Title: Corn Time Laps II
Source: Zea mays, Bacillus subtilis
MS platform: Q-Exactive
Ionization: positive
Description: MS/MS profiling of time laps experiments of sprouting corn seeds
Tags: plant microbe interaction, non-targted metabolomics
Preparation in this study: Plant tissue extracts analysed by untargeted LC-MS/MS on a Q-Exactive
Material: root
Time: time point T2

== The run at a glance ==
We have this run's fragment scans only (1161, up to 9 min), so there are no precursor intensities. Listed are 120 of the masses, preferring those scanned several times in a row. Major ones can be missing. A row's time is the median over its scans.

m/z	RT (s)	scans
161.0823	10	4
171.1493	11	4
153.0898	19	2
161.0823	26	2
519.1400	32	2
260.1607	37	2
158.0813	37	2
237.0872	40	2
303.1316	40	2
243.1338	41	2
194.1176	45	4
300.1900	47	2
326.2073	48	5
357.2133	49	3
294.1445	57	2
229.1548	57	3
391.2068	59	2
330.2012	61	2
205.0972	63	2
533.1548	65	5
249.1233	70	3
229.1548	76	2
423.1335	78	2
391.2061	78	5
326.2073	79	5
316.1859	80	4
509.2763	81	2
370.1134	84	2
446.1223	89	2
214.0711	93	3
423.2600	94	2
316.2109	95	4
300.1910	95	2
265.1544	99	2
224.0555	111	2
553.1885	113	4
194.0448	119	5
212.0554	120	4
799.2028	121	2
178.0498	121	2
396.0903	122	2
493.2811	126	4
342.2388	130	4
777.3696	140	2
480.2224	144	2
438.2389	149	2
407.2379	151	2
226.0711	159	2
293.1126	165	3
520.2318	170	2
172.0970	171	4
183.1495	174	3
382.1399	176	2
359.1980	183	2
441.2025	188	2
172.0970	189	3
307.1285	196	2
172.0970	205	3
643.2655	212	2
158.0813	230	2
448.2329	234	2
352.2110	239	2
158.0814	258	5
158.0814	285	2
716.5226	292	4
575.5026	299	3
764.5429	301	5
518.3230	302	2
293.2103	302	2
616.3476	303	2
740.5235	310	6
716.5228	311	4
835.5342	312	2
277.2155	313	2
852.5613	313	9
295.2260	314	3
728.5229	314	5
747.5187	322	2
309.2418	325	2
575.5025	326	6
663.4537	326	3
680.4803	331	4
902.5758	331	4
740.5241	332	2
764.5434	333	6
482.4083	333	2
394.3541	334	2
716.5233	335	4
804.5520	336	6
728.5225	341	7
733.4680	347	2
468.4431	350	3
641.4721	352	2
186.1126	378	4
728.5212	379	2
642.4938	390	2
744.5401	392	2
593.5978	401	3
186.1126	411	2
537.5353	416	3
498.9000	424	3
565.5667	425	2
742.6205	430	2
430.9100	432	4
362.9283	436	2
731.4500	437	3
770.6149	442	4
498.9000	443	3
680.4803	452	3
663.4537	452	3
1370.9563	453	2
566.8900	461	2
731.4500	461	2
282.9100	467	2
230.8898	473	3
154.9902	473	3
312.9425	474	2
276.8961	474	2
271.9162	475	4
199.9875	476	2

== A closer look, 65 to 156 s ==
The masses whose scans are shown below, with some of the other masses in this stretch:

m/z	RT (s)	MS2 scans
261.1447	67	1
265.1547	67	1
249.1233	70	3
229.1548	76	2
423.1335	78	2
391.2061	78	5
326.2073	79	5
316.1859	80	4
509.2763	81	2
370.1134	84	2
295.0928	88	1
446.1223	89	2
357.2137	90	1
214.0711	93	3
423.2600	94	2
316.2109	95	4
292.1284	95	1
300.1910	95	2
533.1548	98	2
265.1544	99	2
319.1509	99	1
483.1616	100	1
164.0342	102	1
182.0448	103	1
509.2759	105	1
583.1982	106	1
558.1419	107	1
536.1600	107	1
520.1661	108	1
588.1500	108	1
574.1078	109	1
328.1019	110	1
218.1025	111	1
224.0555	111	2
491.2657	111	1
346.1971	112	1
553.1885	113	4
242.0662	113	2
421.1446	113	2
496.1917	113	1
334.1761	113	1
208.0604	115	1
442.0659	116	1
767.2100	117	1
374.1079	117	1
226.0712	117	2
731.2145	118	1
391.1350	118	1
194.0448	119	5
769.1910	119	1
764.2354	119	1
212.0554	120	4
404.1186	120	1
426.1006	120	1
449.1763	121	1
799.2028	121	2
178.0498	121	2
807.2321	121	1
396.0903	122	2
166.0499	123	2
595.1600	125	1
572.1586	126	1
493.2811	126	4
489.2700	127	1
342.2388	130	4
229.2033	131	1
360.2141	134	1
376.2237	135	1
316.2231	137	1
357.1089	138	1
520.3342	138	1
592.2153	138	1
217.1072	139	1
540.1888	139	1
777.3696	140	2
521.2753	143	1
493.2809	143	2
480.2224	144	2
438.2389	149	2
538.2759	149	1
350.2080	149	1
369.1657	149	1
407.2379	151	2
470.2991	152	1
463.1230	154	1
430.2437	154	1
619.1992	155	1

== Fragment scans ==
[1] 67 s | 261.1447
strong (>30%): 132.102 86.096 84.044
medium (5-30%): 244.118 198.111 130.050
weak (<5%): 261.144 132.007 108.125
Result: gamma-Glutamylleucine, C11H20N2O5, [M+H]+, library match (level 2). SMILES CC(C)CC(NC(=O)CCC(N)C(=O)O)C(=O)O Isomers are not excluded.
Peak assignments:
  84.044: C4H6NO+
  86.096: C5H12N+
  130.050: C5H8NO3+
  132.102: C6H14NO2+
  198.111: C10H16NO3+
  244.118: C11H18NO5+
  261.144: precursor

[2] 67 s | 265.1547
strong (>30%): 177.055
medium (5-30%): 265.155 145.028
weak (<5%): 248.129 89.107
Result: Best structure, with high confidence: Feruloylputrescine, COc1cc(C=CC(=O)NCCCCN)ccc1O (C14H20N2O3, [M+H]+).
Peak assignments:
  89.107: C4H13N2+ (piece *NCCCCN)
  145.028: C9H5O2+
  177.055: C10H9O3+ feruloyl acylium
  248.129: C14H18NO3+
  265.155: precursor
Ranked candidates for C14H20N2O3 [M+H]+:
  0.98 Feruloylputrescine, COc1cc(C=CC(=O)NCCCCN)ccc1O
  0.02 other

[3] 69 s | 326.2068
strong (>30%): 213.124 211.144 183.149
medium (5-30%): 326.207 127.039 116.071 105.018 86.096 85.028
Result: Ion C16H28N3O4+, likely [M+H]+ of C16H27N3O4; structure open. Class: Polypeptides.
Peak assignments:
  85.028: C4H5O2+
  86.096: C5H12N+
  105.018: C3H5O4+
  116.071: C5H10NO2+
  127.039: C6H7O3+
  183.149: C10H19N2O+
  211.144: C11H19N2O2+
  213.124: C10H17N2O3+
  326.207: precursor
Ranked candidates for C16H27N3O4 [M+H]+:
  0.24 Ile-Pro-Pro, CCC(C)C(N)C(=O)N1CCCC1C(=O)N1CCCC1C(=O)O
  0.21 Leu-Pro-Pro, CC(C)CC(N)C(=O)N1CCCC1C(=O)N1CCCC1C(=O)O
  0.55 other

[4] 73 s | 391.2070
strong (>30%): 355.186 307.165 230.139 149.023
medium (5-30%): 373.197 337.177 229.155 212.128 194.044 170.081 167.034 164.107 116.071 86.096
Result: Ion C17H31N2O8+, likely [M+H]+ of C17H30N2O8; structure open.
Peak assignments:
  86.096: C5H12N+
  116.071: C5H10NO2+
  149.023: C8H5O3+
  164.107: C10H14NO+
  167.034: C8H7O4+
  170.081: C8H12NO3+
  194.044: C9H8NO4+
  212.128: C11H18NO3+
  229.155: C11H21N2O3+
  230.139: C11H20NO4+
  307.165: C16H23N2O4+
  337.177: C17H25N2O5+
  355.186: C17H27N2O6+
  373.197: C17H29N2O7+
Ranked candidates for C17H30N2O8 [M+H]+:
  0.15 CC(C)CC(NCC(=O)C(O)C(O)C(O)CO)C(=O)N1CCCC1C(=O)O (in silico)
  0.85 other

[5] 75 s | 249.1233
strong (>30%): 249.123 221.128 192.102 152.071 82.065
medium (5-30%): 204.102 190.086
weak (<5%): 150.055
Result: Ion C13H17N2O3+, likely [M+H]+ of C13H16N2O3; structure open.
Peak assignments:
  82.065: C5H8N+
  150.055: C8H8NO2+
  152.071: C8H10NO2+
  190.086: C11H12NO2+
  192.102: C11H14NO2+
  204.102: C12H14NO2+
  221.128: C12H17N2O2+
  249.123: precursor

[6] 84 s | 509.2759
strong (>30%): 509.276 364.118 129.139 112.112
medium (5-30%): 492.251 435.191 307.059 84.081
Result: Ion C28H37N4O5+, likely [M+H]+ of C28H36N4O5; structure open.
Peak assignments:
  84.081: C5H10N+
  112.112: C7H14N+
  129.139: C7H17N2+
  307.059: C18H11O5+
  364.118: C21H18NO5+
  435.191: C25H27N2O5+
  492.251: C28H34N3O5+
  509.276: precursor

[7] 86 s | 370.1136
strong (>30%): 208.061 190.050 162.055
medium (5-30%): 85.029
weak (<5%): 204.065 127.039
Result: Ion C16H20NO9+, likely [M+H]+ of C16H19NO9; structure open. Class: Indoles and derivatives.
Peak assignments:
  85.029: C4H5O2+
  127.039: C6H7O3+
  162.055: C9H8NO2+
  190.050: C10H8NO3+
  204.065: C11H10NO3+
  208.061: C10H10NO4+
Ranked candidates for C16H19NO9 [M+H]+:
  0.15 7-hydroxy-2-oxindole-3-acetic acid beta-glucoside, O=C(O)CC1C(=O)Nc2c(OC3OC(CO)C(O)C(O)C3O)cccc21
  0.85 other

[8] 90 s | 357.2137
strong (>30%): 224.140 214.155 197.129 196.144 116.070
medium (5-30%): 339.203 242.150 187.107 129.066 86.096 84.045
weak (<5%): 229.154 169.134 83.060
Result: Ion C16H29N4O5+, likely [M+H]+ of C16H28N4O5; structure open. Class: Carboxylic acids and derivatives.
Peak assignments:
  83.060: C4H7N2+
  84.045: C4H6NO+
  86.096: C5H12N+
  116.070: C5H10NO2+
  129.066: C5H9N2O2+
  169.134: C9H17N2O+
  187.107: C8H15N2O3+
  196.144: C10H18N3O+
  197.129: C10H17N2O2+
  214.155: C10H20N3O2+
  224.140: C11H18N3O2+
  229.154: C11H21N2O3+
  242.150: C11H20N3O3+
  339.203: C16H27N4O4+
Ranked candidates for C16H28N4O5 [M+H]+:
  0.46 Gln-Leu-Pro, CC(C)CC(NC(=O)C(N)CCC(N)=O)C(=O)N1CCCC1C(=O)O
  0.12 Gln-Ile-Pro, CCC(C)C(NC(=O)C(N)CCC(N)=O)C(=O)N1CCCC1C(=O)O
  0.42 other

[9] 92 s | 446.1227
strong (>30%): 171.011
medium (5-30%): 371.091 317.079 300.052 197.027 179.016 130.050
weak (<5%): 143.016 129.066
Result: Ion C17H24N3O9S+, likely [M+H]+ of C17H23N3O9S; structure open. Class: Carboxylic acids and derivatives.
Peak assignments:
  129.066: C5H9N2O2+
  130.050: C5H8NO3+
  143.016: C6H7O2S+
  171.011: C7H7O3S+
  179.016: C9H7O2S+
  197.027: C9H9O3S+
  300.052: C12H14NO6S+
  317.079: C12H17N2O6S+
  371.091: C15H19N2O7S+
Ranked candidates for C17H23N3O9S [M+H]+:
  0.07 COc1cc(O)cc(SCC(NC(=O)CCC(N)C(=O)O)C(=O)NCC(=O)O)c1O
  0.04 Cc1c(O)cc(O)c(O)c1SCC(NC(=O)CCC(N)C(=O)O)C(=O)NCC(=O)O (in silico)
  0.04 Cc1cc(O)c(O)c(O)c1SCC(NC(=O)CCC(N)C(=O)O)C(=O)NCC(=O)O (in silico)
  0.03 Cc1c(SCC(NC(=O)CCC(N)C(=O)O)C(=O)NCC(=O)O)cc(O)c(O)c1O (in silico)
  0.82 other

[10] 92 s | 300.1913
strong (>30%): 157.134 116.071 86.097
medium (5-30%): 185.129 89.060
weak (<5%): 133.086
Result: Ion C14H26N3O4+, likely [M+H]+ of C14H25N3O4; structure open. Class: Carboxylic acids and derivatives.
Peak assignments:
  86.097: C5H12N+
  116.071: C5H10NO2+
  157.134: C8H17N2O+
  185.129: C9H17N2O2+
Ranked candidates for C14H25N3O4 [M+H]+:
  0.11 Ala-Ile-Pro, CCC(C)C(NC(=O)C(C)N)C(=O)N1CCCC1C(=O)O
  0.09 Ala-Leu-Pro, CC(C)CC(NC(=O)C(C)N)C(=O)N1CCCC1C(=O)O
  0.80 other

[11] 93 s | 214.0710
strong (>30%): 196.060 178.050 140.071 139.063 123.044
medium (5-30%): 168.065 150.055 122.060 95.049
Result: Ion C9H12NO5+, likely [M+H]+ of C9H11NO5; structure open.
Peak assignments:
  95.049: C6H7O+
  122.060: C7H8NO+
  123.044: C7H7O2+
  139.063: C7H9NO2+•
  140.071: C7H10NO2+
  150.055: C8H8NO2+
  168.065: C8H10NO3+
  178.050: C9H8NO3+
  196.060: C9H10NO4+

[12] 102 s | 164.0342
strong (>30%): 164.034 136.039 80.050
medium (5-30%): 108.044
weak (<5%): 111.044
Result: The ion is C8H6NO3+.
Peak assignments:
  80.050: C5H6N+
  108.044: C6H6NO+
  136.039: C7H6NO2+
  164.034: precursor

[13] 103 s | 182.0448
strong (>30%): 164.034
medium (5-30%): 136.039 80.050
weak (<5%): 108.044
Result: Ion C8H8NO4+, likely [M+H]+ of C8H7NO4; structure open.
Peak assignments:
  80.050: C5H6N+
  108.044: C6H6NO+
  136.039: C7H6NO2+
  164.034: C8H6NO3+
Ranked candidates for C8H7NO4 [M+H]+:
  0.15 4-aminophthalic acid, Nc1ccc(C(=O)O)c(C(=O)O)c1
  0.14 DIBOA, O=C1C(O)Oc2ccccc2N1O
  0.71 other

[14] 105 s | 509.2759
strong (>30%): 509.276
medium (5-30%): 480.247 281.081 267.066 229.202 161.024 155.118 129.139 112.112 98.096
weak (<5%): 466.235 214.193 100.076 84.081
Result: Ion C28H37N4O5+, likely [M+H]+ of C28H36N4O5; structure open.
Peak assignments:
  84.081: C5H10N+
  98.096: C6H12N+
  100.076: C5H10NO+
  112.112: C7H14N+
  129.139: C7H17N2+
  155.118: C8H15N2O+
  161.024: C9H5O3+
  229.202: C11H25N4O+
  281.081: C17H13O4+
  466.235: C26H32N3O5+
  480.247: C27H34N3O5+
  509.276: precursor

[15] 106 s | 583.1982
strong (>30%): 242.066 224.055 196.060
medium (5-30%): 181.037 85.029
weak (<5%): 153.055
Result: Ion C22H35N2O16+, likely [M+NH4]+ of C22H31NO16; structure open.
Peak assignments:
  85.029: C4H5O2+
  153.055: C8H9O3+
  181.037: C8H7NO4+•
  196.060: C9H10NO4+
  224.055: C10H10NO5+
  242.066: C10H12NO6+

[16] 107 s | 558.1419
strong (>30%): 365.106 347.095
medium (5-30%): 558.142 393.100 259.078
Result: Ion C21H29NNaO15+, likely [M+Na]+ of C21H29NO15; structure open.
Peak assignments:
  259.078: C9H16NaO7+
  347.095: C12H20NaO10+
  365.106: C12H22NaO11+
  393.100: C13H22NaO12+
  558.142: precursor
Ranked candidates for C21H29NO15 [M+Na]+:
  0.07 COc1ccc2c(c1)OC(OC1OC(COC3OC(CO)C(O)C(O)C3O)C(O)C(O)C1O)C(=O)N2O (in silico)
  0.05 COc1ccc2c(c1)OC(OC1OC(CO)C(OC3OC(CO)C(O)C(O)C3O)C(O)C1O)C(=O)N2O (in silico)
  0.88 other

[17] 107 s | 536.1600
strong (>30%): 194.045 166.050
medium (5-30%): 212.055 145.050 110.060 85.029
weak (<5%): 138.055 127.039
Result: Appears at about the same time as scan 16, and the two masses fit one molecule, C21H29NO15, as [M+Na]+ there and [M+H]+ here. So this ion is probably C21H30NO15+.
Peak assignments:
  85.029: C4H5O2+
  110.060: C6H8NO+
  127.039: C6H7O3+
  138.055: C7H8NO2+
  145.050: C6H9O4+
  166.050: C8H8NO3+
  194.045: C9H8NO4+
  212.055: C9H10NO5+

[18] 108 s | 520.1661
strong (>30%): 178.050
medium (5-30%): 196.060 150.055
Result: The ion is C21H30NO14+.
Peak assignments:
  150.055: C8H8NO2+
  178.050: C9H8NO3+
  196.060: C9H10NO4+

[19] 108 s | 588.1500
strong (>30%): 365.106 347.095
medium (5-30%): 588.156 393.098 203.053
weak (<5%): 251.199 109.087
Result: Appears at about the same time as scan 15, and together they fit one molecule, C22H31NO16, as [M+NH4]+ there and [M+Na]+ here. So this ion is probably C22H31NNaO16+.
Peak assignments:
  203.053: C6H12NaO6+
  347.095: C12H20NaO10+
  393.098: C13H22NaO12+
  588.156: precursor

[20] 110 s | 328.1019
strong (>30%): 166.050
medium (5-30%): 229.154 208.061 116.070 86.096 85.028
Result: Ion C14H18NO8+, likely [M+H]+ of C14H17NO8; structure open.
Peak assignments:
  85.028: C4H5O2+
  86.096: C5H12N+
  116.070: C5H10NO2+
  166.050: C8H8NO3+
  208.061: C10H10NO4+

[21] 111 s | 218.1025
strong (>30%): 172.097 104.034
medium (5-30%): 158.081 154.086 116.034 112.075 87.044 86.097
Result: Ion C9H16NO5+, likely [M+H]+ of C9H15NO5; structure open.
Peak assignments:
  86.097: C5H12N+
  87.044: C4H7O2+
  104.034: C3H6NO3+
  112.075: C6H10NO+
  116.034: C4H6NO3+
  154.086: C8H12NO2+
  158.081: C7H12NO3+
  172.097: C8H14NO3+
Ranked candidates for C9H15NO5 [M+H]+:
  0.12 2-[(2-carboxyacetyl)amino]-3-methylpentanoic acid, CCC(C)C(NC(=O)CC(=O)O)C(=O)O (in silico)
  0.03 2-[(2-carboxyacetyl)amino]-4-methylpentanoic acid, CC(C)CC(NC(=O)CC(=O)O)C(=O)O (in silico)
  0.85 other

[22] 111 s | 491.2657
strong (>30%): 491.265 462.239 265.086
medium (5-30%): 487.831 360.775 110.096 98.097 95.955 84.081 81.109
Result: The ion is C28H35N4O4+.
Peak assignments:
  84.081: C5H10N+
  98.097: C6H12N+
  110.096: C7H12N+
  265.086: C17H13O3+
  462.239: C27H32N3O4+
  491.265: precursor
Ranked candidates for C28H34N4O4 [M+H]+:
  0.13 O=C1CC2NCCCNC=CCCN(CCCN1)C(=O)C1c3cc2ccc3OC1c1ccc(O)cc1 (in silico)
  0.87 other

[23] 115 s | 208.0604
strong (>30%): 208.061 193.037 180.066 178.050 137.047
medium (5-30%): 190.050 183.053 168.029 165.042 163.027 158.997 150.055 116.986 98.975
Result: The ion is C10H10NO4+.
Peak assignments:
  137.047: C7H7NO2+•
  150.055: C8H8NO2+
  163.027: C8H5NO3+•
  165.042: C8H7NO3+•
  168.029: C7H6NO4+
  178.050: C9H8NO3+
  180.066: C9H10NO3+
  183.053: C8H9NO4+•
  190.050: C10H8NO3+
  193.037: C9H7NO4+•
  208.061: precursor

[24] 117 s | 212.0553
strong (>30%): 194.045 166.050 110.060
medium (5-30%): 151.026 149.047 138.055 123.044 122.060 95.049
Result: The ion is C9H10NO5+. Class: Benzoxazines.
Peak assignments:
  95.049: C6H7O+
  110.060: C6H8NO+
  122.060: C7H8NO+
  123.044: C7H7O2+
  138.055: C7H8NO2+
  166.050: C8H8NO3+
  194.045: C9H8NO4+

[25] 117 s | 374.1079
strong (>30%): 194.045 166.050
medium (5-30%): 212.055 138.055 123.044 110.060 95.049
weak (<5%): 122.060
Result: Formula C15H19NO10, ion [M+H]+. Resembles DIMBOA + O-Hex (COc1ccc2c(c1)OC(OC1OC(CO)C(O)C(O)C1O)C(=O)N2O) but not peak for peak; possibly an isomer. Belongs to Organic oxygen compounds > Organooxygen compounds.
Peak assignments:
  95.049: C6H7O+
  110.060: C6H8NO+
  122.060: C7H8NO+
  138.055: C7H8NO2+
  166.050: C8H8NO3+
  194.045: C9H8NO4+
  212.055: C9H10NO5+

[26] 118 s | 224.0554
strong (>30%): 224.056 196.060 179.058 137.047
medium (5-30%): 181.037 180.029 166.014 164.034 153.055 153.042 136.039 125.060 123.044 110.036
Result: The ion is C10H10NO5+.
Peak assignments:
  110.036: C6H6O2+•
  123.044: C7H7O2+
  125.060: C7H9O2+
  136.039: C7H6NO2+
  137.047: C7H7NO2+•
  153.042: C7H7NO3+•
  153.055: C8H9O3+
  164.034: C8H6NO3+
  166.014: C7H4NO4+
  179.058: C9H9NO3+•
  180.029: C8H6NO4+
  181.037: C8H7NO4+•
  196.060: C9H10NO4+
  224.056: precursor

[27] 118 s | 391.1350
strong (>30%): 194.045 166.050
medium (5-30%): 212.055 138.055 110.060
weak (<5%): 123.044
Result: Comes out with scan 25, and together they fit one molecule, C15H19NO10, as [M+H]+ there and [M+NH4]+ here. [M+NH4]+ of C15H19NO10; probably DIMBOA + O-Hex, COc1ccc2c(c1)OC(OC1OC(CO)C(O)C(O)C1O)C(=O)N2O or a near isomer. Class: Organooxygen compounds.
Peak assignments:
  110.060: C6H8NO+
  123.044: C7H7O2+
  138.055: C7H8NO2+
  166.050: C8H8NO3+
  194.045: C9H8NO4+
  212.055: C9H10NO5+

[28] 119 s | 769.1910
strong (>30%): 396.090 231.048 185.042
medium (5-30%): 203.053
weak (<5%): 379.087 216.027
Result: Comes out with scan 27, and together they fit one molecule, C15H19NO10, as [M+NH4]+ there and [2M+Na]+ here. So this ion is probably C30H38N2NaO20+.
Peak assignments:
  185.042: C6H10NaO5+
  203.053: C6H12NaO6+
  216.027: C9H7NNaO4+
  231.048: C7H12NaO7+

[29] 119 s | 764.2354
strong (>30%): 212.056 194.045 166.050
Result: Elutes with scan 27, and together they fit one molecule, C15H19NO10, as [M+NH4]+ there and [2M+NH4]+ here. [2M+NH4]+ of C15H19NO10; a weak lead is DIMBOA + O-Hex, COc1ccc2c(c1)OC(OC1OC(CO)C(O)C(O)C1O)C(=O)N2O or something close to it. This ion alone may not settle the call.
Peak assignments:
  166.050: C8H8NO3+
  194.045: C9H8NO4+
  212.056: C9H10NO5+

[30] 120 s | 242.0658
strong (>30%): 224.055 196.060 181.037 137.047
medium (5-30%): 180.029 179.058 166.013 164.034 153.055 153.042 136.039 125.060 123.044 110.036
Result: The ion is C10H12NO6+.
Peak assignments:
  123.044: C7H7O2+
  125.060: C7H9O2+
  136.039: C7H6NO2+
  137.047: C7H7NO2+•
  153.055: C8H9O3+
  164.034: C8H6NO3+
  166.013: C7H4NO4+
  179.058: C9H9NO3+•
  180.029: C8H6NO4+
  181.037: C8H7NO4+•
  196.060: C9H10NO4+
  224.055: C10H10NO5+

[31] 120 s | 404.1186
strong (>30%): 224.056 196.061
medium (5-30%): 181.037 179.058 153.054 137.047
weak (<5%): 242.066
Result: [M+H]+ of C16H21NO11; a weak lead is COc1ccc2c(c1OC)OC(OC1OC(CO)C(O)C(O)C1O)C(=O)N2O or something close to it. Class: Organooxygen compounds.
Peak assignments:
  137.047: C7H7NO2+•
  153.054: C8H9O3+
  181.037: C8H7NO4+•
  196.061: C9H10NO4+
  224.056: C10H10NO5+
  242.066: C10H12NO6+

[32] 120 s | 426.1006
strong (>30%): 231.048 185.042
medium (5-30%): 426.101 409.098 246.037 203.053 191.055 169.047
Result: Comes out with scan 31, and together they fit one molecule, C16H21NO11, as [M+H]+ there and [M+Na]+ here. The ion is then C16H21NNaO11+.
Peak assignments:
  169.047: C6H10NaO4+
  185.042: C6H10NaO5+
  191.055: C7H11O6+
  203.053: C6H12NaO6+
  231.048: C7H12NaO7+
  246.037: C10H9NNaO5+
  426.101: precursor
Ranked candidates for C16H21NO11 [M+Na]+:
  0.46 COc1ccc2c(c1OC)OC(OC1OC(CO)C(O)C(O)C1O)C(=O)N2O
  0.05 COc1ccc2c(c1)OC(O)(C1(O)C(O)OC(CO)C(O)C1O)C(=O)N2OC
  0.04 COc1cc2c(cc1OC)N(O)C(=O)C(OC1OC(CO)C(O)C(O)C1O)O2 (in silico)
  0.04 COc1c(CO)ccc2c1OC(OC1OC(CO)C(O)C(O)C1O)C(=O)N2O
  0.41 other

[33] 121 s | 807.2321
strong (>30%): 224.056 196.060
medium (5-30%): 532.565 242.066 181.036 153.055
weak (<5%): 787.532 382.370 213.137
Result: Comes out with scan 31, and the two masses fit one molecule, C16H21NO11, as [M+H]+ there and [2M+H]+ here. That would make the ion C32H43N2O22+.
Peak assignments:
  153.055: C8H9O3+
  196.060: C9H10NO4+
  224.056: C10H10NO5+
  242.066: C10H12NO6+

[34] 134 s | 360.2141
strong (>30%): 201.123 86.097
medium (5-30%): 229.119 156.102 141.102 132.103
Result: Ion C16H30N3O6+, likely [M+H]+ of C16H29N3O6; structure open.
Peak assignments:
  86.097: C5H12N+
  132.103: C6H14NO2+
  141.102: C7H13N2O+
  156.102: C8H14NO2+
  201.123: C9H17N2O3+
  229.119: C10H17N2O4+
Ranked candidates for C16H29N3O6 [M+H]+:
  0.13 Ile-Asp-Ile, CCC(C)C(N)C(=O)NC(CC(=O)O)C(=O)NC(C(=O)O)C(C)CC
  0.08 Leu-Asp-Ile, CCC(C)C(NC(=O)C(CC(=O)O)NC(=O)C(N)CC(C)C)C(=O)O
  0.06 Ile-Asp-Leu, CCC(C)C(N)C(=O)NC(CC(=O)O)C(=O)NC(CC(C)C)C(=O)O
  0.06 Leu-Asp-Leu, CC(C)CC(N)C(=O)NC(CC(=O)O)C(=O)NC(CC(C)C)C(=O)O
  0.67 other

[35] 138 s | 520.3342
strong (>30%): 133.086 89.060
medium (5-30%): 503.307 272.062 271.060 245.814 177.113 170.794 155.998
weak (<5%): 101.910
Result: [M+NH4]+ of C22H46O12, probably undecaethylene glycol, OCCOCCOCCOCCOCCOCCOCCOCCOCCOCCOCCO. Class: Organooxygen compounds.
Peak assignments:
  89.060: C4H9O2+ (piece *CCOCCO)
  133.086: C6H13O3+ (piece *CCOCCOCCO)
  177.113: C8H17O4+ (piece *CCOCCOCCOCCO)
  272.062: C7H14NO10+
  503.307: C22H47O12+
Ranked candidates for C22H46O12 [M+NH4]+:
  0.74 undecaethylene glycol, OCCOCCOCCOCCOCCOCCOCCOCCOCCOCCOCCO
  0.26 other

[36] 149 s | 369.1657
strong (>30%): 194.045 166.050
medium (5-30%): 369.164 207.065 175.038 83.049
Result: Best ion formula, uncertain: C17H25N2O7+.
Peak assignments:
  83.049: C5H7O+
  166.050: C8H8NO3+
  194.045: C9H8NO4+
  207.065: C11H11O4+
  369.164: precursor

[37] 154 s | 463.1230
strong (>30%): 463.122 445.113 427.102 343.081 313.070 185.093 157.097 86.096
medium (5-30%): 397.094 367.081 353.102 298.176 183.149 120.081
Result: Neutral losses: H2O to 445.113, 2 H2O to 427.102. Small ions: 120.081 C8H10N+, 86.096 C5H12N+.

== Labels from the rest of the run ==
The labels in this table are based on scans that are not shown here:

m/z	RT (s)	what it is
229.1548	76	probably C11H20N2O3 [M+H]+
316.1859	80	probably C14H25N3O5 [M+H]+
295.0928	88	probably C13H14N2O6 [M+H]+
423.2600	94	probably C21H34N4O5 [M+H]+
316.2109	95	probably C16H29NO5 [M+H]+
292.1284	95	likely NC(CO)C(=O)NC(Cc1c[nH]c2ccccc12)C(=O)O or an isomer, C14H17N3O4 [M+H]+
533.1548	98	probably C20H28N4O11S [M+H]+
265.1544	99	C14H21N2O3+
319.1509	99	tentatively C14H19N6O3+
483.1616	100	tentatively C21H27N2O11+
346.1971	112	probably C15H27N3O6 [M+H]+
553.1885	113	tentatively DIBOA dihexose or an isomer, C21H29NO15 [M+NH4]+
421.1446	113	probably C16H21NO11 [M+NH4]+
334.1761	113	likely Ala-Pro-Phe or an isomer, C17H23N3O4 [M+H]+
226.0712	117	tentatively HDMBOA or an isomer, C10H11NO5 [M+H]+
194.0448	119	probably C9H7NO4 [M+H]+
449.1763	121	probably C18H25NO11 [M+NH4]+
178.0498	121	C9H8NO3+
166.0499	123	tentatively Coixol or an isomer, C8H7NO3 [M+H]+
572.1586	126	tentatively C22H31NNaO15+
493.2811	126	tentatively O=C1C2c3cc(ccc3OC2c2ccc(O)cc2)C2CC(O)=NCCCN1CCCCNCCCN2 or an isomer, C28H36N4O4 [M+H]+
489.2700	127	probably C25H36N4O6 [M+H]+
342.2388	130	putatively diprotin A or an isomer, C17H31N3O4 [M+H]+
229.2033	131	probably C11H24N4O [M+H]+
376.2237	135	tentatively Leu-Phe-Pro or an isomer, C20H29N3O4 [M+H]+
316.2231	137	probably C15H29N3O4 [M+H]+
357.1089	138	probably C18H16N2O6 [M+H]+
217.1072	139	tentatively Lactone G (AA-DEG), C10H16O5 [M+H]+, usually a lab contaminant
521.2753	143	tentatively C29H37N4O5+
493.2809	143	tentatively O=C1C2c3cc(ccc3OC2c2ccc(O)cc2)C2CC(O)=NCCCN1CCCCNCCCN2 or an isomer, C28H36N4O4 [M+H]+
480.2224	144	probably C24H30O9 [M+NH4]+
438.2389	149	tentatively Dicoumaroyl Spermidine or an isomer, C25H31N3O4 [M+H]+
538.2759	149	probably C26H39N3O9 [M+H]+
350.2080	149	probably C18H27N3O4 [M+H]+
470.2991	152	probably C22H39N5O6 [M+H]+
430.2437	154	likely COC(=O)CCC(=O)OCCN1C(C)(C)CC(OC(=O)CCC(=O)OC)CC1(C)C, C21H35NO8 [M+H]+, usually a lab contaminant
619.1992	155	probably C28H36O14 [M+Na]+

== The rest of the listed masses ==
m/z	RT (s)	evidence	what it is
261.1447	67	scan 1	putatively gamma-Glutamylleucine or an isomer, C11H20N2O5 [M+H]+
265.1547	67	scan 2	Feruloylputrescine, C14H20N2O3 [M+H]+
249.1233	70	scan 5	probably C13H16N2O3 [M+H]+
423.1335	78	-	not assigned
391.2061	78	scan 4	probably C17H30N2O8 [M+H]+
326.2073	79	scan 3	probably C16H27N3O4 [M+H]+
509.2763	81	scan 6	probably C28H36N4O5 [M+H]+
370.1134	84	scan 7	probably C16H19NO9 [M+H]+
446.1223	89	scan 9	probably C17H23N3O9S [M+H]+
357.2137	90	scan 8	probably C16H28N4O5 [M+H]+
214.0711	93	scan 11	probably C9H11NO5 [M+H]+
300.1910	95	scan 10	probably C14H25N3O4 [M+H]+
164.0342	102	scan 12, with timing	probably [M+H-H2O]+ of the molecule that gives 182.0448 (C8H7NO4)
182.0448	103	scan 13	probably C8H7NO4 [M+H]+
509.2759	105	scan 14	probably C28H36N4O5 [M+H]+
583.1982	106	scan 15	probably C22H31NO16 [M+NH4]+
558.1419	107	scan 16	probably C21H29NO15 [M+Na]+
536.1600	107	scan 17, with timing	probably [M+H]+ of the molecule that gives 558.1419 (C21H29NO15)
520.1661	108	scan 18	C21H30NO14+
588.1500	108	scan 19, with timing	probably [M+Na]+ of the molecule that gives 583.1982 (C22H31NO16)
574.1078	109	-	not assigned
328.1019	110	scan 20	probably C14H17NO8 [M+H]+
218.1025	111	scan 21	probably C9H15NO5 [M+H]+
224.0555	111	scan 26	C10H10NO5+
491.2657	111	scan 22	C28H35N4O4+
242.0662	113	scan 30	C10H12NO6+
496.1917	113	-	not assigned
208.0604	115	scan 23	C10H10NO4+
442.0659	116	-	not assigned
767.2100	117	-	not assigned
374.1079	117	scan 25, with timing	probably [M+H]+ of the molecule that gives 391.1350 (likely DIMBOA + O-Hex or an isomer)
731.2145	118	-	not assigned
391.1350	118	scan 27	likely DIMBOA + O-Hex or an isomer, C15H19NO10 [M+NH4]+
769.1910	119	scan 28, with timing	probably [2M+Na]+ of the molecule that gives 391.1350 (likely DIMBOA + O-Hex or an isomer)
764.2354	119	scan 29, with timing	probably [2M+NH4]+ of the molecule that gives 391.1350 (likely DIMBOA + O-Hex or an isomer)
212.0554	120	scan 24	C9H10NO5+
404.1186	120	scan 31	tentatively COc1ccc2c(c1OC)OC(OC1OC(CO)C(O)C(O)C1O)C(=O)N2O or an isomer, C16H21NO11 [M+H]+
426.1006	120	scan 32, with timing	probably [M+Na]+ of the molecule that gives 404.1186 (C16H21NO11)
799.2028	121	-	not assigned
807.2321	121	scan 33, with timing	probably [2M+H]+ of the molecule that gives 404.1186 (C16H21NO11)
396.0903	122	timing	probably [M+Na]+ of the molecule that gives 391.1350 (likely DIMBOA + O-Hex or an isomer)
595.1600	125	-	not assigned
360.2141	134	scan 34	probably C16H29N3O6 [M+H]+
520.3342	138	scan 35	likely undecaethylene glycol, C22H46O12 [M+NH4]+, usually a lab contaminant
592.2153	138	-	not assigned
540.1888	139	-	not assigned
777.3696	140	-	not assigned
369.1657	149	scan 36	tentatively C17H25N2O7+
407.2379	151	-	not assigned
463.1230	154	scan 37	not assigned

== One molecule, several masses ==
- At 103 s, 2 masses probably come from one molecule, C8H7NO4: 182.0448 [M+H]+ and 164.0342 [M+H-H2O]+.
- At 106 s, 2 masses probably come from one molecule, C22H31NO16: 583.1982 [M+NH4]+ and 588.1500 [M+Na]+.
- At 107 s, 2 masses probably come from one molecule, C21H29NO15: 558.1419 [M+Na]+ and 536.1600 [M+H]+.
- At 118 s, 5 masses probably come from one molecule, likely DIMBOA + O-Hex or an isomer (C15H19NO10): 391.1350 [M+NH4]+, 374.1079 [M+H]+, 396.0903 [M+Na]+, 769.1910 [2M+Na]+ and 764.2354 [2M+NH4]+.
- At 120 s, 3 masses probably come from one molecule, tentatively COc1ccc2c(c1OC)OC(OC1OC(CO)C(O)C(O)C1O)C(=O)N2O or an isomer (C16H21NO11): 404.1186 [M+H]+, 426.1006 [M+Na]+ and 807.2321 [2M+H]+.